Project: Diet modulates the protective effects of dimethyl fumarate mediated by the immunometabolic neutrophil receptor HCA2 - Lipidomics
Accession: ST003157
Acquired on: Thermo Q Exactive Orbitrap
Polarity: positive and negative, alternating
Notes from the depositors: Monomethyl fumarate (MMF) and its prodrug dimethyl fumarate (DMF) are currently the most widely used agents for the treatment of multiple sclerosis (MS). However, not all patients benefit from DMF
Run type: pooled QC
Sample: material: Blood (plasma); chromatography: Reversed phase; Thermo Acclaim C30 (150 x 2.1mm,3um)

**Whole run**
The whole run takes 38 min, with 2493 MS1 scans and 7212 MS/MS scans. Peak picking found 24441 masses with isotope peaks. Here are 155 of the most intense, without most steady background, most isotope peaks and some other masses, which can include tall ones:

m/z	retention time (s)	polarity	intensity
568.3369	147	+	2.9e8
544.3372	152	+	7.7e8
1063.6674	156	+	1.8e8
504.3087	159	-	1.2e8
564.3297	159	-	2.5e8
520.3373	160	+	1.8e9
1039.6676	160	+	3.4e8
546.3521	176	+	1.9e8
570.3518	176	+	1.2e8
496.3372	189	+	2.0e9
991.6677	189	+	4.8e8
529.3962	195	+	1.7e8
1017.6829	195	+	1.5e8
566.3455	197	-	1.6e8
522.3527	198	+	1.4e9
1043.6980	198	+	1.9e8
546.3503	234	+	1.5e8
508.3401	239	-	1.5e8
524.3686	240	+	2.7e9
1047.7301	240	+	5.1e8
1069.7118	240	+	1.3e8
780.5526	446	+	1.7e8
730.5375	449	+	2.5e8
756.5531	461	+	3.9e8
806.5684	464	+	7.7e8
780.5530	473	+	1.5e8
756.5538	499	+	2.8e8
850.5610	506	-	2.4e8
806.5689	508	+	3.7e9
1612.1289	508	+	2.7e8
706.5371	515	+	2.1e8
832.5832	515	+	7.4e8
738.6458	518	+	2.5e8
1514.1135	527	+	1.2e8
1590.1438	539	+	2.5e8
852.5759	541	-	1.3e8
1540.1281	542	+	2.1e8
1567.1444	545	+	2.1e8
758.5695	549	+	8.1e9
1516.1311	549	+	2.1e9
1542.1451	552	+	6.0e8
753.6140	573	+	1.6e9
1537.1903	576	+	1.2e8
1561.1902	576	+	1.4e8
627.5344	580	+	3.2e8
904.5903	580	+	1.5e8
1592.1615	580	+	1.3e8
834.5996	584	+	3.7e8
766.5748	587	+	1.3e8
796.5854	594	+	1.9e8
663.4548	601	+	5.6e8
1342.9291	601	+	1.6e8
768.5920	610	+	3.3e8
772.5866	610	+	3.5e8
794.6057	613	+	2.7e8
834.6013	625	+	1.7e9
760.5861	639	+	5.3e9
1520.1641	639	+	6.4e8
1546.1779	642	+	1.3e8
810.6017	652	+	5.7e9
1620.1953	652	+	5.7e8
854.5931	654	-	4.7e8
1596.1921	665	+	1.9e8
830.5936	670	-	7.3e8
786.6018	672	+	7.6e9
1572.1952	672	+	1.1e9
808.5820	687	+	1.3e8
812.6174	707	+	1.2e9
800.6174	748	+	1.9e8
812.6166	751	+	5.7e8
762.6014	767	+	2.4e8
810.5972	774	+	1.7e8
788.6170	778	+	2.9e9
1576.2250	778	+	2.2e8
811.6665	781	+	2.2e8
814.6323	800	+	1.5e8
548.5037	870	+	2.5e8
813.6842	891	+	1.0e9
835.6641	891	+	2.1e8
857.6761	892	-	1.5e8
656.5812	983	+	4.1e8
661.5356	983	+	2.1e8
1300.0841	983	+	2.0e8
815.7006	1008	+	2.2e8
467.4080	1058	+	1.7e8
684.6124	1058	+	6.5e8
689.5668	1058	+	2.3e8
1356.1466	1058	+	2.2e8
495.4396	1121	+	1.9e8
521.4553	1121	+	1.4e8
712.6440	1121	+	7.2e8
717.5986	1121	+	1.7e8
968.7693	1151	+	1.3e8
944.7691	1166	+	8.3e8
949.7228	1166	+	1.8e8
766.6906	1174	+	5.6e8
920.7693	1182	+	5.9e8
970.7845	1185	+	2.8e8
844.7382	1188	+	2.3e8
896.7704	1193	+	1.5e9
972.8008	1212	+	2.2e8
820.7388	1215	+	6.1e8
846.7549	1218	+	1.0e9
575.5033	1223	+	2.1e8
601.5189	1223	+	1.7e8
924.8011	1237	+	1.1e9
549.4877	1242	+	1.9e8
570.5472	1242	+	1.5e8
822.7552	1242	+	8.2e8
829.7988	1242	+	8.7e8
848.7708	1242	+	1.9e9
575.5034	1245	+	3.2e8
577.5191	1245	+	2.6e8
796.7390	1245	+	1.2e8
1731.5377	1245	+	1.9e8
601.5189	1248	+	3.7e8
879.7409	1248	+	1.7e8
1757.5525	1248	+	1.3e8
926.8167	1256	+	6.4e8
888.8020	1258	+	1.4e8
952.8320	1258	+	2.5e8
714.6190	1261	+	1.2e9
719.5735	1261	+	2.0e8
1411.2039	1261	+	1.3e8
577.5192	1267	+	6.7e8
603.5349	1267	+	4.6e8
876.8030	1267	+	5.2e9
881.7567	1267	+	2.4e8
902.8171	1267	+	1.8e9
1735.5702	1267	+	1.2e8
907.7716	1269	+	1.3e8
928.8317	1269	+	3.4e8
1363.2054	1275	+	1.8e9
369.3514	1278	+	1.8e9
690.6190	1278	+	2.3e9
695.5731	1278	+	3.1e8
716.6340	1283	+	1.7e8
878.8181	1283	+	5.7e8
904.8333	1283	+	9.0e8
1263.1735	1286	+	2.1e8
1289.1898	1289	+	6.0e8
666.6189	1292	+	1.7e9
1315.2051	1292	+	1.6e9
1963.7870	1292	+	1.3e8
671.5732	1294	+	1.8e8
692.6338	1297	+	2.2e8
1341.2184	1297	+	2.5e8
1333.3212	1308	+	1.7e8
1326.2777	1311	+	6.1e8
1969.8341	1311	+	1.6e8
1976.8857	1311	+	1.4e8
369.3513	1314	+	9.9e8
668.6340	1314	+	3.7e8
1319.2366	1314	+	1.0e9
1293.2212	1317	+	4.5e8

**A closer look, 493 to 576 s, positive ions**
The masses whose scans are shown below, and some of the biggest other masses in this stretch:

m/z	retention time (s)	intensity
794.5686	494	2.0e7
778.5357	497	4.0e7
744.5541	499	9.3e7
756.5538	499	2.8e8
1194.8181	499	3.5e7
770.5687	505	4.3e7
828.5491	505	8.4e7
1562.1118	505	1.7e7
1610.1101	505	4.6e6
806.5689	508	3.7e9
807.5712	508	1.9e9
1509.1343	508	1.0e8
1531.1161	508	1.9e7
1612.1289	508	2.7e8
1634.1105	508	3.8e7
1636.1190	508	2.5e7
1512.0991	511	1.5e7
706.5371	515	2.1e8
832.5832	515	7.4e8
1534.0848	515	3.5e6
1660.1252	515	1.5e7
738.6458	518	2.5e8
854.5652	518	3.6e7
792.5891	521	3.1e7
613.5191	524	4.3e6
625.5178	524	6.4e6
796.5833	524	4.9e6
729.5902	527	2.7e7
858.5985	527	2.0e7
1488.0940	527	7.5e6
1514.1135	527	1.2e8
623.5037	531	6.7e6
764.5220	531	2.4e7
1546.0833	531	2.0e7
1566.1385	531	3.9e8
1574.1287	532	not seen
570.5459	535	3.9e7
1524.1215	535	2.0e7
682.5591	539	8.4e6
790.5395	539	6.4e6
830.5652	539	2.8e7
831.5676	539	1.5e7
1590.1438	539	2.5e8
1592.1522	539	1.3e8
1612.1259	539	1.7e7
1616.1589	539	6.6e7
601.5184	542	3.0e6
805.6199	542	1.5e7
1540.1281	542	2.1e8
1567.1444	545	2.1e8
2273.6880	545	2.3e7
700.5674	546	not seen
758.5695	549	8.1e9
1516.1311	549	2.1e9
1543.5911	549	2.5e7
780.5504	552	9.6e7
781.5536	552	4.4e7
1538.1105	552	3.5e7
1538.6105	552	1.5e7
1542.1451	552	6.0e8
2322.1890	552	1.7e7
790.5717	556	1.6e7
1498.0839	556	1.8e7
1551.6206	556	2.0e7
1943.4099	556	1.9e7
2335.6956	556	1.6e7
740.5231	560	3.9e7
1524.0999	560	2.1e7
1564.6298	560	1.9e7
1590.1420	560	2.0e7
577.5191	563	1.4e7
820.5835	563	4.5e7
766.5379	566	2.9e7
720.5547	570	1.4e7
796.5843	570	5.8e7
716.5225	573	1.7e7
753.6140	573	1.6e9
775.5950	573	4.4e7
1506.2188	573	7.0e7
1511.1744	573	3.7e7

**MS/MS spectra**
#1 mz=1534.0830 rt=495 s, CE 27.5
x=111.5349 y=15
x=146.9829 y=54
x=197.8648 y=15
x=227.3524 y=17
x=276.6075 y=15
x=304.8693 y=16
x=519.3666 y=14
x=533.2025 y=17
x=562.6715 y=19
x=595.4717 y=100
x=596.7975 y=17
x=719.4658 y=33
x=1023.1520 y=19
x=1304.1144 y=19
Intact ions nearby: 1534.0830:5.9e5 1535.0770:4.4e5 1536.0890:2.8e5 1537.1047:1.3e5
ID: Tentative composition C84H156N2NaO16P2+. This ion alone may not settle the call. Much of the strong signal is not assigned to this ion.

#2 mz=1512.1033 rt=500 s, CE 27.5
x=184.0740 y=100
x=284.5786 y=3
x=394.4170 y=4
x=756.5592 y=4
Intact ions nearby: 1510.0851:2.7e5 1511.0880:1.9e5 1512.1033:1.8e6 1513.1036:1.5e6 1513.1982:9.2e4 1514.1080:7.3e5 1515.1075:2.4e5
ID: Likely the lipid PC 34:3 (C42H78NO8P, [2M+H]+). This ion alone may not settle the call.
Assigned peaks: 184.0740 = C5H15NO4P+

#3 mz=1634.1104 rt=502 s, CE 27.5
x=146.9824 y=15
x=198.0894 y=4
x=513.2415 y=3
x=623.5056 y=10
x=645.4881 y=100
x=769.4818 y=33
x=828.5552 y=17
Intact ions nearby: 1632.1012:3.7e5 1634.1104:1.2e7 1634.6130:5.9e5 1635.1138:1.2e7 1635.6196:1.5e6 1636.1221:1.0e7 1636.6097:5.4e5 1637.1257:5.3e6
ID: The ion is C92H160N2NaO16P2+. This ion alone may not settle the call. Much of the strong signal is not assigned to this ion.

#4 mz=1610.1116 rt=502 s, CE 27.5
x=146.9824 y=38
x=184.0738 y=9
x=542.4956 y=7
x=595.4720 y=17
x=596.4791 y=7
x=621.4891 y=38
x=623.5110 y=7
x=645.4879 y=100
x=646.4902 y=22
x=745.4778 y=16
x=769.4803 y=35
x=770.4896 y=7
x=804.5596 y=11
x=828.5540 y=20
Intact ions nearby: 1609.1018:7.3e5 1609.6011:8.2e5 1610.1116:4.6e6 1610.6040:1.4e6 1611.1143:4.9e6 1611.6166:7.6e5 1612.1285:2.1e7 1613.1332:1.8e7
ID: Tentative composition C90H160N2NaO16P2+. This ion alone may not settle the call. Much of the strong signal is not assigned to this ion.

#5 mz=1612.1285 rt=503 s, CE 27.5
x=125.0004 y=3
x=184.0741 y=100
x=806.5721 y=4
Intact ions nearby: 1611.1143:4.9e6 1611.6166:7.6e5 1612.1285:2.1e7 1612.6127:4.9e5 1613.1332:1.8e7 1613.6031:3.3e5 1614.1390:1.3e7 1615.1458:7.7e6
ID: Lipid PC 38:6 (C46H80NO8P, [2M+H]+); chains and positions are not fixed. This ion alone may not settle the call.
Assigned peaks: 184.0741 = C5H15NO4P+

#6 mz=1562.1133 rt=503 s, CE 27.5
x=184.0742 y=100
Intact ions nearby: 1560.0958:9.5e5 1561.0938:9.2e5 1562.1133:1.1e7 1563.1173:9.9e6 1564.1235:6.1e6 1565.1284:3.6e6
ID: Tentative composition C86H160N2NaO16P2+.

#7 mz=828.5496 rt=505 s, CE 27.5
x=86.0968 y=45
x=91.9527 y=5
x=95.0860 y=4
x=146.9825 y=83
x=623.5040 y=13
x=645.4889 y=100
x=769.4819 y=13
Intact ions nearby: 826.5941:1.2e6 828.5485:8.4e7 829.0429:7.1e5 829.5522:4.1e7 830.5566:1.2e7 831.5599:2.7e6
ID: C46H80NNaO8P+; most likely C46H80NO8P as [M+Na]+. No structure assigned. Likely class: Glycerophospholipids.
Assigned peaks: 769.4819 = C43H71NaO8P+; 146.9825 = C2H5NaO4P+; 86.0968 = C5H12N+

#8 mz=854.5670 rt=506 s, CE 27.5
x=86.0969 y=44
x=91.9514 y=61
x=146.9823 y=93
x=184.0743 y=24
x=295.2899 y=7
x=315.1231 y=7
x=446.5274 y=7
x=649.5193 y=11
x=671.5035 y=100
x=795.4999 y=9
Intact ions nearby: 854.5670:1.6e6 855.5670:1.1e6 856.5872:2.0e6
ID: C48H82NNaO8P+; most likely C48H82NO8P as [M+Na]+. No structure assigned.
Assigned peaks: 795.4999 = C45H73NaO8P+; 146.9823 = C2H5NaO4P+; 86.0969 = C5H12N+

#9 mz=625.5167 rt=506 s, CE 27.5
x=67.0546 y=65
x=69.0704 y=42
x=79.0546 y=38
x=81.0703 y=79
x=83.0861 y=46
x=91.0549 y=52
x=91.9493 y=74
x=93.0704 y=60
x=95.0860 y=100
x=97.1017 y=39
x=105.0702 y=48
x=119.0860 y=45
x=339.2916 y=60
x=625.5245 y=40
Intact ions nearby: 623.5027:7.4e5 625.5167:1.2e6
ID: C41H69O4+; most likely C41H70O5 as [M+H-H2O]+. No structure assigned. This scan alone may not settle the call.
Assigned peaks: 625.5245 = precursor; 339.2916 = C21H39O3+; 119.0860 = C9H11+; 105.0702 = C8H9+; 97.1017 = C7H13+; 95.0860 = C7H11+; 93.0704 = C7H9+; 91.0549 = C7H7+; 83.0861 = C6H11+; 81.0703 = C6H9+; 79.0546 = C6H7+; 69.0704 = C5H9+; 67.0546 = C5H7+

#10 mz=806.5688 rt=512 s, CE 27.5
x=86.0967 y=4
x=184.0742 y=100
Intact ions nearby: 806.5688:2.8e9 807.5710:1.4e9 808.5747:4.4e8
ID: Elutes with scan 5, and the two masses fit one molecule, C46H80NO8P, as [2M+H]+ there and [M+H]+ here. Lipid PC 38:6 (C46H80NO8P, [M+H]+); chains and positions are not fixed.
Assigned peaks: 184.0742 = C5H15NO4P+

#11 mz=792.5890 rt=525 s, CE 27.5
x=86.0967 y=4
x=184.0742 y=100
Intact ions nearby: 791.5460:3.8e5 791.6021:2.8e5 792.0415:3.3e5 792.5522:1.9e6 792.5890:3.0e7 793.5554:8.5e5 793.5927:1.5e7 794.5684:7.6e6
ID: C46H83NO7P+; most likely C46H82NO7P as [M+H]+. No structure assigned.
Assigned peaks: 184.0742 = C5H15NO4P+; 86.0967 = C5H12N+

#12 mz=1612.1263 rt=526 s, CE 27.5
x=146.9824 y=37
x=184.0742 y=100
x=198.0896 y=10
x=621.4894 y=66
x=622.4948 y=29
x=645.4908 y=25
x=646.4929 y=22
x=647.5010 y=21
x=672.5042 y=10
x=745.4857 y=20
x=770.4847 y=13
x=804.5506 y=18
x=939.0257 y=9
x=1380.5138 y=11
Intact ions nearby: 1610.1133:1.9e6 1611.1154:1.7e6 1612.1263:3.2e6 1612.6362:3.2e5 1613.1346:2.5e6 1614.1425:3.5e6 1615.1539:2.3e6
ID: Tentative composition C92H161N2O16P2+. This ion alone may not settle the call. Much of the strong signal is not assigned to this ion.

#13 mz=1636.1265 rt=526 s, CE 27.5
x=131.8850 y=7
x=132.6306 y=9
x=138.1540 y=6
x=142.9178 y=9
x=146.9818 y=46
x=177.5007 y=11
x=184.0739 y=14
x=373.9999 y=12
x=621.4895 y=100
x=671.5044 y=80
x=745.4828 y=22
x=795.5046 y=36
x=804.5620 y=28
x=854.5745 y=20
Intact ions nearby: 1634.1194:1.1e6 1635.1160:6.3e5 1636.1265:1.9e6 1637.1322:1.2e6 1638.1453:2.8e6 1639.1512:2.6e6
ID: Tentative composition C94H161N2O16P2+. This ion alone may not settle the call. Much of the strong signal is not assigned to this ion.

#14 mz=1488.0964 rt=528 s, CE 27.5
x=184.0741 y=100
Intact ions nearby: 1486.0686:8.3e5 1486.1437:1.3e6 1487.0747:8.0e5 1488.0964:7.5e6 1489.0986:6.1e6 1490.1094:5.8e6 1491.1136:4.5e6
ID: Tentative composition C82H157N2O16P2+.
Assigned peaks: 184.0741 = C5H15NO4P+

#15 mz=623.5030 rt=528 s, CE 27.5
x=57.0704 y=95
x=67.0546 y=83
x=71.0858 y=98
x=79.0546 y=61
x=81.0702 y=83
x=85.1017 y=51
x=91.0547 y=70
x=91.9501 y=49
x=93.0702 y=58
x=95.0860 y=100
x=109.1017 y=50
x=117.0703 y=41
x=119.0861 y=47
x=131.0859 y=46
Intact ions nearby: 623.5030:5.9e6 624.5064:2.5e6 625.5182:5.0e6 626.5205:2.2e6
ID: Tentative composition C41H67O4+.
Assigned peaks: 131.0859 = C10H11+; 119.0861 = C9H11+; 117.0703 = C9H9+; 109.1017 = C8H13+; 95.0860 = C7H11+; 93.0702 = C7H9+; 91.0547 = C7H7+; 85.1017 = C6H13+; 81.0702 = C6H9+; 79.0546 = C6H7+; 71.0858 = C5H11+; 67.0546 = C5H7+; 57.0704 = C4H9+

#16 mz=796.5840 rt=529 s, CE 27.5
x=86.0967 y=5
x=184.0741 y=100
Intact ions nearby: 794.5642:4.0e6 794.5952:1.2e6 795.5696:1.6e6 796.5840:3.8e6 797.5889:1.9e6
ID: Tentative composition C45H83NO8P+.
Assigned peaks: 184.0741 = C5H15NO4P+; 86.0967 = C5H12N+

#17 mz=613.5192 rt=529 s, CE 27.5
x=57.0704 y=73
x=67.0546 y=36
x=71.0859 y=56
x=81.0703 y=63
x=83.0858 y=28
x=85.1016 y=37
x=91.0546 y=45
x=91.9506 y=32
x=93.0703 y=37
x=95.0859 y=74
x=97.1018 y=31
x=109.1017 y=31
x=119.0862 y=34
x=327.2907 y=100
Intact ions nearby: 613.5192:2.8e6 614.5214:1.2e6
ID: Tentative composition C40H69O4+.
Assigned peaks: 327.2907 = C20H39O3+; 119.0862 = C9H11+; 109.1017 = C8H13+; 97.1018 = C7H13+; 95.0859 = C7H11+; 93.0703 = C7H9+; 91.0546 = C7H7+; 85.1016 = C6H13+; 83.0858 = C6H11+; 81.0703 = C6H9+; 71.0859 = C5H11+; 67.0546 = C5H7+; 57.0704 = C4H9+

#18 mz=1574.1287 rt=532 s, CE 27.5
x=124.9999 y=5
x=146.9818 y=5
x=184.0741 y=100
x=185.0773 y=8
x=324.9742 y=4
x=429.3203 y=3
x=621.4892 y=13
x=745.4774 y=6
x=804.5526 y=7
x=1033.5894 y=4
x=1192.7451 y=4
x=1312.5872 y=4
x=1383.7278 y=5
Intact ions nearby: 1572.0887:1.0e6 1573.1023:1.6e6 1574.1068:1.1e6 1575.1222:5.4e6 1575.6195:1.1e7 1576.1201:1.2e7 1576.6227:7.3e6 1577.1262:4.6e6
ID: A weak lead: PC 34:1;O, C42H82NO9P, [2M+Na]+. This ion alone may not settle the call.
Assigned peaks: 1192.7451 = C59H113NNaO17P2+

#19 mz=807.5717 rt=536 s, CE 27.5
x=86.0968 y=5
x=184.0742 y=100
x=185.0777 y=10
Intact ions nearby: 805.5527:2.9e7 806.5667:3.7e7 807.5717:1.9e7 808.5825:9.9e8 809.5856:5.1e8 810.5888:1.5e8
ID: Likely the lipid PC 38:6 (C46H80NO8P, [M+H]+). What was isolated is the M+1 isotope of that ion.

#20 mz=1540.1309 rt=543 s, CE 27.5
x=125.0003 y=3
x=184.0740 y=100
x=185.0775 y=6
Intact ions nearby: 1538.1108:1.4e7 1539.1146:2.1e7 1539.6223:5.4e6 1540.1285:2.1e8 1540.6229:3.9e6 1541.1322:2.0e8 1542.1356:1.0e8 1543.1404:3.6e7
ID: Tentative composition C86H161N2O16P2+.
Assigned peaks: 184.0740 = C5H15NO4P+

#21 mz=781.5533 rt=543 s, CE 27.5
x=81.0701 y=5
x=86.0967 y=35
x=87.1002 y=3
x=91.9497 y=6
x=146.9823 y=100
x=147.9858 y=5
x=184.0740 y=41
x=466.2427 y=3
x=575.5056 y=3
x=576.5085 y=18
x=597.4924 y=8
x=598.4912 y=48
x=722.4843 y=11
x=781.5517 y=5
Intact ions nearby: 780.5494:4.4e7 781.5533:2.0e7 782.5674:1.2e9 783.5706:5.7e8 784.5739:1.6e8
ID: Lipid PC 34:2 (C42H80NO8P, [M+Na]+); chains and positions are not fixed. What was isolated is the M+1 isotope of that ion.

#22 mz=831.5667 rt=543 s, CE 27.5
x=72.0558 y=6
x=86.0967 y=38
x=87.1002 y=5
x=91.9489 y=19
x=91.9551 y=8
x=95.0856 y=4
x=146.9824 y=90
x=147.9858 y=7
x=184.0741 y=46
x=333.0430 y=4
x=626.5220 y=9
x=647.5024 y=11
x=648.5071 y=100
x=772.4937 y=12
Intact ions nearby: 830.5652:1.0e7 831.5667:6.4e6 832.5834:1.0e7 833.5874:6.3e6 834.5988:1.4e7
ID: A weak lead: PE 40:7, C45H76NO8P, [M+CH3CN+H]+. This ion alone may not settle the call.
Assigned peaks: 772.4937 = C44H71NO8P+; 184.0741 = C5H15NO4P+; 95.0856 = C7H11+; 86.0967 = C5H12N+

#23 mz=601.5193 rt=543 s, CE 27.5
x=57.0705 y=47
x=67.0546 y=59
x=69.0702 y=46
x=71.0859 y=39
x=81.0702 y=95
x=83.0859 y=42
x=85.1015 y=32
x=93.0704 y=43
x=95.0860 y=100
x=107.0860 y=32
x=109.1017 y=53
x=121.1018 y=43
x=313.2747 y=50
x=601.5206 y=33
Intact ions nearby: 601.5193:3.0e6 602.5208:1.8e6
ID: C39H69O4+; most likely C39H70O5 as [M+H-H2O]+. No structure assigned. Likely class: Glycerolipids.
Assigned peaks: 601.5206 = precursor; 313.2747 = C19H37O3+; 121.1018 = C9H13+; 109.1017 = C8H13+; 107.0860 = C8H11+; 95.0860 = C7H11+; 93.0704 = C7H9+; 85.1015 = C6H13+; 83.0859 = C6H11+; 81.0702 = C6H9+; 71.0859 = C5H11+; 69.0702 = C5H9+; 67.0546 = C5H7+; 57.0705 = C4H9+

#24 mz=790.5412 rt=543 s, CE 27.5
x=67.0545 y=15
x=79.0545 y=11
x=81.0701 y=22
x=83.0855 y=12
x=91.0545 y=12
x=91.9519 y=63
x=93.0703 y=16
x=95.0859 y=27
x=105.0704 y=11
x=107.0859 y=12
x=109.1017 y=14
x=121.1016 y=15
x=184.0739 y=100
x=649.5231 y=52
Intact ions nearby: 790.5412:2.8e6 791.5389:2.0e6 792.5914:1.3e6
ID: The ion is C45H77NO8P+. Likely class: Glycerophospholipids.
Assigned peaks: 649.5231 = C43H69O4+; 184.0739 = C5H15NO4P+; 121.1016 = C9H13+; 109.1017 = C8H13+; 107.0859 = C8H11+; 105.0704 = C8H9+; 95.0859 = C7H11+; 93.0703 = C7H9+; 91.0545 = C7H7+; 83.0855 = C6H11+; 81.0701 = C6H9+; 79.0545 = C6H7+; 67.0545 = C5H7+

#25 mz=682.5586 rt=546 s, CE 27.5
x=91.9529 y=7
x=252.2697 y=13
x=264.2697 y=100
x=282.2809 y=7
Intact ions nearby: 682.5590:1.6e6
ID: Likely the lipid HexCer 34:1;O2 (C40H77NO8, [M+H-H2O]+).
Assigned peaks: 282.2809 = C18H36NO+; 264.2697 = C18H34N+; 252.2697 = C17H34N+

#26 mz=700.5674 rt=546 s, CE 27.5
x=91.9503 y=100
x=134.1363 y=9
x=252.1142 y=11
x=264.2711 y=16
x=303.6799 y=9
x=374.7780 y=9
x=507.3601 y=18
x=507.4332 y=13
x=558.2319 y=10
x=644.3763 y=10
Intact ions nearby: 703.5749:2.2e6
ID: Tentative composition C40H78NO8+. This scan alone may not settle the call. Much of the strong signal is not assigned to this ion.

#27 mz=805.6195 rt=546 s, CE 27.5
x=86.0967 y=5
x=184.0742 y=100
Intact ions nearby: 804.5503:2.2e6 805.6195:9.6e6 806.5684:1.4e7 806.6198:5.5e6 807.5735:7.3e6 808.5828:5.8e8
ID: Tentative composition C45H87N2NaO6P+. This spectrum alone may not be enough to confirm it.
Assigned peaks: 86.0967 = C5H12N+

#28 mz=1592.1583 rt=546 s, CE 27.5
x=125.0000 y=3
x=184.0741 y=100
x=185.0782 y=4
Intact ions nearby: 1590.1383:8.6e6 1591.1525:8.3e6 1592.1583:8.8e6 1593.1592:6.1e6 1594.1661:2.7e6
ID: Tentative composition C90H165N2O16P2+.
Assigned peaks: 184.0741 = C5H15NO4P+

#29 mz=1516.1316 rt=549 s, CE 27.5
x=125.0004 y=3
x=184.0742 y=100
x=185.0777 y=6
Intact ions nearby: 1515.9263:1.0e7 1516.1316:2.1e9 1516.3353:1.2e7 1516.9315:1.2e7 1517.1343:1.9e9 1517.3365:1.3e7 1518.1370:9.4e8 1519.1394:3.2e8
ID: Lipid PC 34:2 (C42H80NO8P, [2M+H]+); chains and positions are not fixed. This ion alone may not settle the call.
Assigned peaks: 184.0742 = C5H15NO4P+

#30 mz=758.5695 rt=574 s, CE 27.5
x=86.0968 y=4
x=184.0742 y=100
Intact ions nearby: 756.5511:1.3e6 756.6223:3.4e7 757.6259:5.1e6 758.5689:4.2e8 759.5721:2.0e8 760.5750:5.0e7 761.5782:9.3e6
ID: This mass peaks at the same time as that of scan 29, and the two masses fit one molecule, C42H80NO8P, as [2M+H]+ there and [M+H]+ here. That would make the ion C42H81NO8P+.
Assigned peaks: 184.0742 = C5H15NO4P+

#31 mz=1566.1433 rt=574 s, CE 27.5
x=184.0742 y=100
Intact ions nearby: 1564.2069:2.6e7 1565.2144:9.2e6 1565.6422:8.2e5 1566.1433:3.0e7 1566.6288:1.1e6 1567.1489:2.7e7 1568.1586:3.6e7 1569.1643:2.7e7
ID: Tentative composition C86H164N2NaO16P2+.

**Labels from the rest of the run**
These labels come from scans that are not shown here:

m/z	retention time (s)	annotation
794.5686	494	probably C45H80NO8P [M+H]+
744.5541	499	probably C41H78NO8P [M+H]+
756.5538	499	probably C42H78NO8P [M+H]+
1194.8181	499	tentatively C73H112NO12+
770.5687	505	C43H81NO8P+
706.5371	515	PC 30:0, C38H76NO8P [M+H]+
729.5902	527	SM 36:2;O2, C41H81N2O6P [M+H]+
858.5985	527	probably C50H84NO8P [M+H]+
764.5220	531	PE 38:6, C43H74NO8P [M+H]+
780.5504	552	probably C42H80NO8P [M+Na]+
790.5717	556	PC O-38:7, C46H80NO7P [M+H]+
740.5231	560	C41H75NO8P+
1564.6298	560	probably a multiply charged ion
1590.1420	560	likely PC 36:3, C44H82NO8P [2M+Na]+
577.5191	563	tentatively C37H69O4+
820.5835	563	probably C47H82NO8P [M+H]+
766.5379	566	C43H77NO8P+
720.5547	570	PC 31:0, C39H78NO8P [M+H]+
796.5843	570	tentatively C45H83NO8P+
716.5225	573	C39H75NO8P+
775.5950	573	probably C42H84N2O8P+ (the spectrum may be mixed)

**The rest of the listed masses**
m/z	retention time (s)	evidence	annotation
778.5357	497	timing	probably [M+Na]+ of the molecule that gives 756.5538 (C42H78NO8P)
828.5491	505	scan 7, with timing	probably [M+Na]+ of the molecule that gives 806.5689 (PC 38:6)
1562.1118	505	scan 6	tentatively C86H160N2NaO16P2+
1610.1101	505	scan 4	tentatively C90H160N2NaO16P2+ (the spectrum may be mixed)
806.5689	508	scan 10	PC 38:6, C46H80NO8P [M+H]+
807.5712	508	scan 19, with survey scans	probably an isotope peak of 806.5689
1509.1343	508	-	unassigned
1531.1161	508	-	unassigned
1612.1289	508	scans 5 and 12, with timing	probably [2M+H]+ of the molecule that gives 806.5689 (PC 38:6)
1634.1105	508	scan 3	probably C92H160N2NaO16P2+ (the spectrum may be mixed)
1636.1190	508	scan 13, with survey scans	probably an isotope peak of 1634.1105, and not the ion that its scan alone suggests
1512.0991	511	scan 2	likely PC 34:3, C42H78NO8P [2M+H]+
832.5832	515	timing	probably [M+H]+ of the molecule that gives 854.5652 (C48H82NO8P)
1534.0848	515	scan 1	tentatively C84H156N2NaO16P2+ (the spectrum may be mixed)
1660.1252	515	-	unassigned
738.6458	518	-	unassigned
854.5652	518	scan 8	probably C48H82NO8P [M+Na]+
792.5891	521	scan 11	probably C46H82NO7P [M+H]+
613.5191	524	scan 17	tentatively C40H69O4+
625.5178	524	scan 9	probably C41H70O5 [M+H-H2O]+
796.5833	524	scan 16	tentatively C45H83NO8P+
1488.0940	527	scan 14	tentatively C82H157N2O16P2+
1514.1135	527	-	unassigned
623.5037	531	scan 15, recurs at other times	tentatively C41H67O4+ (perhaps background, or a peak's tail)
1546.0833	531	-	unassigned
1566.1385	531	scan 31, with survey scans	probably an isotope peak of 1564.1299, and not the ion that its scan alone suggests
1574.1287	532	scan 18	tentatively PC 34:1;O, C42H82NO9P [2M+Na]+ (not in the survey scan, so doubtful)
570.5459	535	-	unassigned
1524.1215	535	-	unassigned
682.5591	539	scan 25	likely HexCer 34:1;O2, C40H77NO8 [M+H-H2O]+
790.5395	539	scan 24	C45H77NO8P+
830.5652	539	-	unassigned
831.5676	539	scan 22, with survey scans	probably an isotope peak of 830.5652, and not the ion that its scan alone suggests
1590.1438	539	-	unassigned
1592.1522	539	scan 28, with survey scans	probably an isotope peak of 1590.1438, and not the ion that its scan alone suggests
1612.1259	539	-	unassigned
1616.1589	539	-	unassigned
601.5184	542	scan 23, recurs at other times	probably C39H70O5 [M+H-H2O]+ (perhaps background, or a peak's tail)
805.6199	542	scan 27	tentatively C45H87N2NaO6P+
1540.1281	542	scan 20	tentatively C86H161N2O16P2+
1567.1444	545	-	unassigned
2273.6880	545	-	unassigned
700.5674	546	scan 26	tentatively C40H78NO8+ (the spectrum may be mixed) (not in the survey scan, so doubtful)
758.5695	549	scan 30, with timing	probably [M+H]+ of the molecule that gives 1516.1311 (likely PC 34:2)
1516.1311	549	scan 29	likely PC 34:2, C42H80NO8P [2M+H]+
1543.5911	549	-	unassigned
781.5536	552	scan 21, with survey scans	probably an isotope peak of 780.5504
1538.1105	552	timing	probably [2M+Na]+ of the molecule that gives 1516.1311 (likely PC 34:2)
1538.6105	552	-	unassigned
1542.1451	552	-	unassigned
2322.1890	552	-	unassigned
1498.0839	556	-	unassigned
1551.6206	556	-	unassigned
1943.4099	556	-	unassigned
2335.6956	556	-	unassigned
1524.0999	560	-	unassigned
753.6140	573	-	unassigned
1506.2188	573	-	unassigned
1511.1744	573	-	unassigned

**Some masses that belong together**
- At 499 s, 2 masses probably come from one molecule, C42H78NO8P: 756.5538 [M+H]+ and 778.5357 [M+Na]+.
- At 508 s, 3 masses probably come from one molecule, PC 38:6 (C46H80NO8P): 806.5689 [M+H]+, 828.5491 [M+Na]+ and 1612.1289 [2M+H]+.
- At 518 s, 2 masses probably come from one molecule, C48H82NO8P: 854.5652 [M+Na]+ and 832.5832 [M+H]+.
- At 549 s, 3 masses probably come from one molecule, likely PC 34:2 (C42H80NO8P): 1516.1311 [2M+H]+, 758.5695 [M+H]+ and 1538.1105 [2M+Na]+.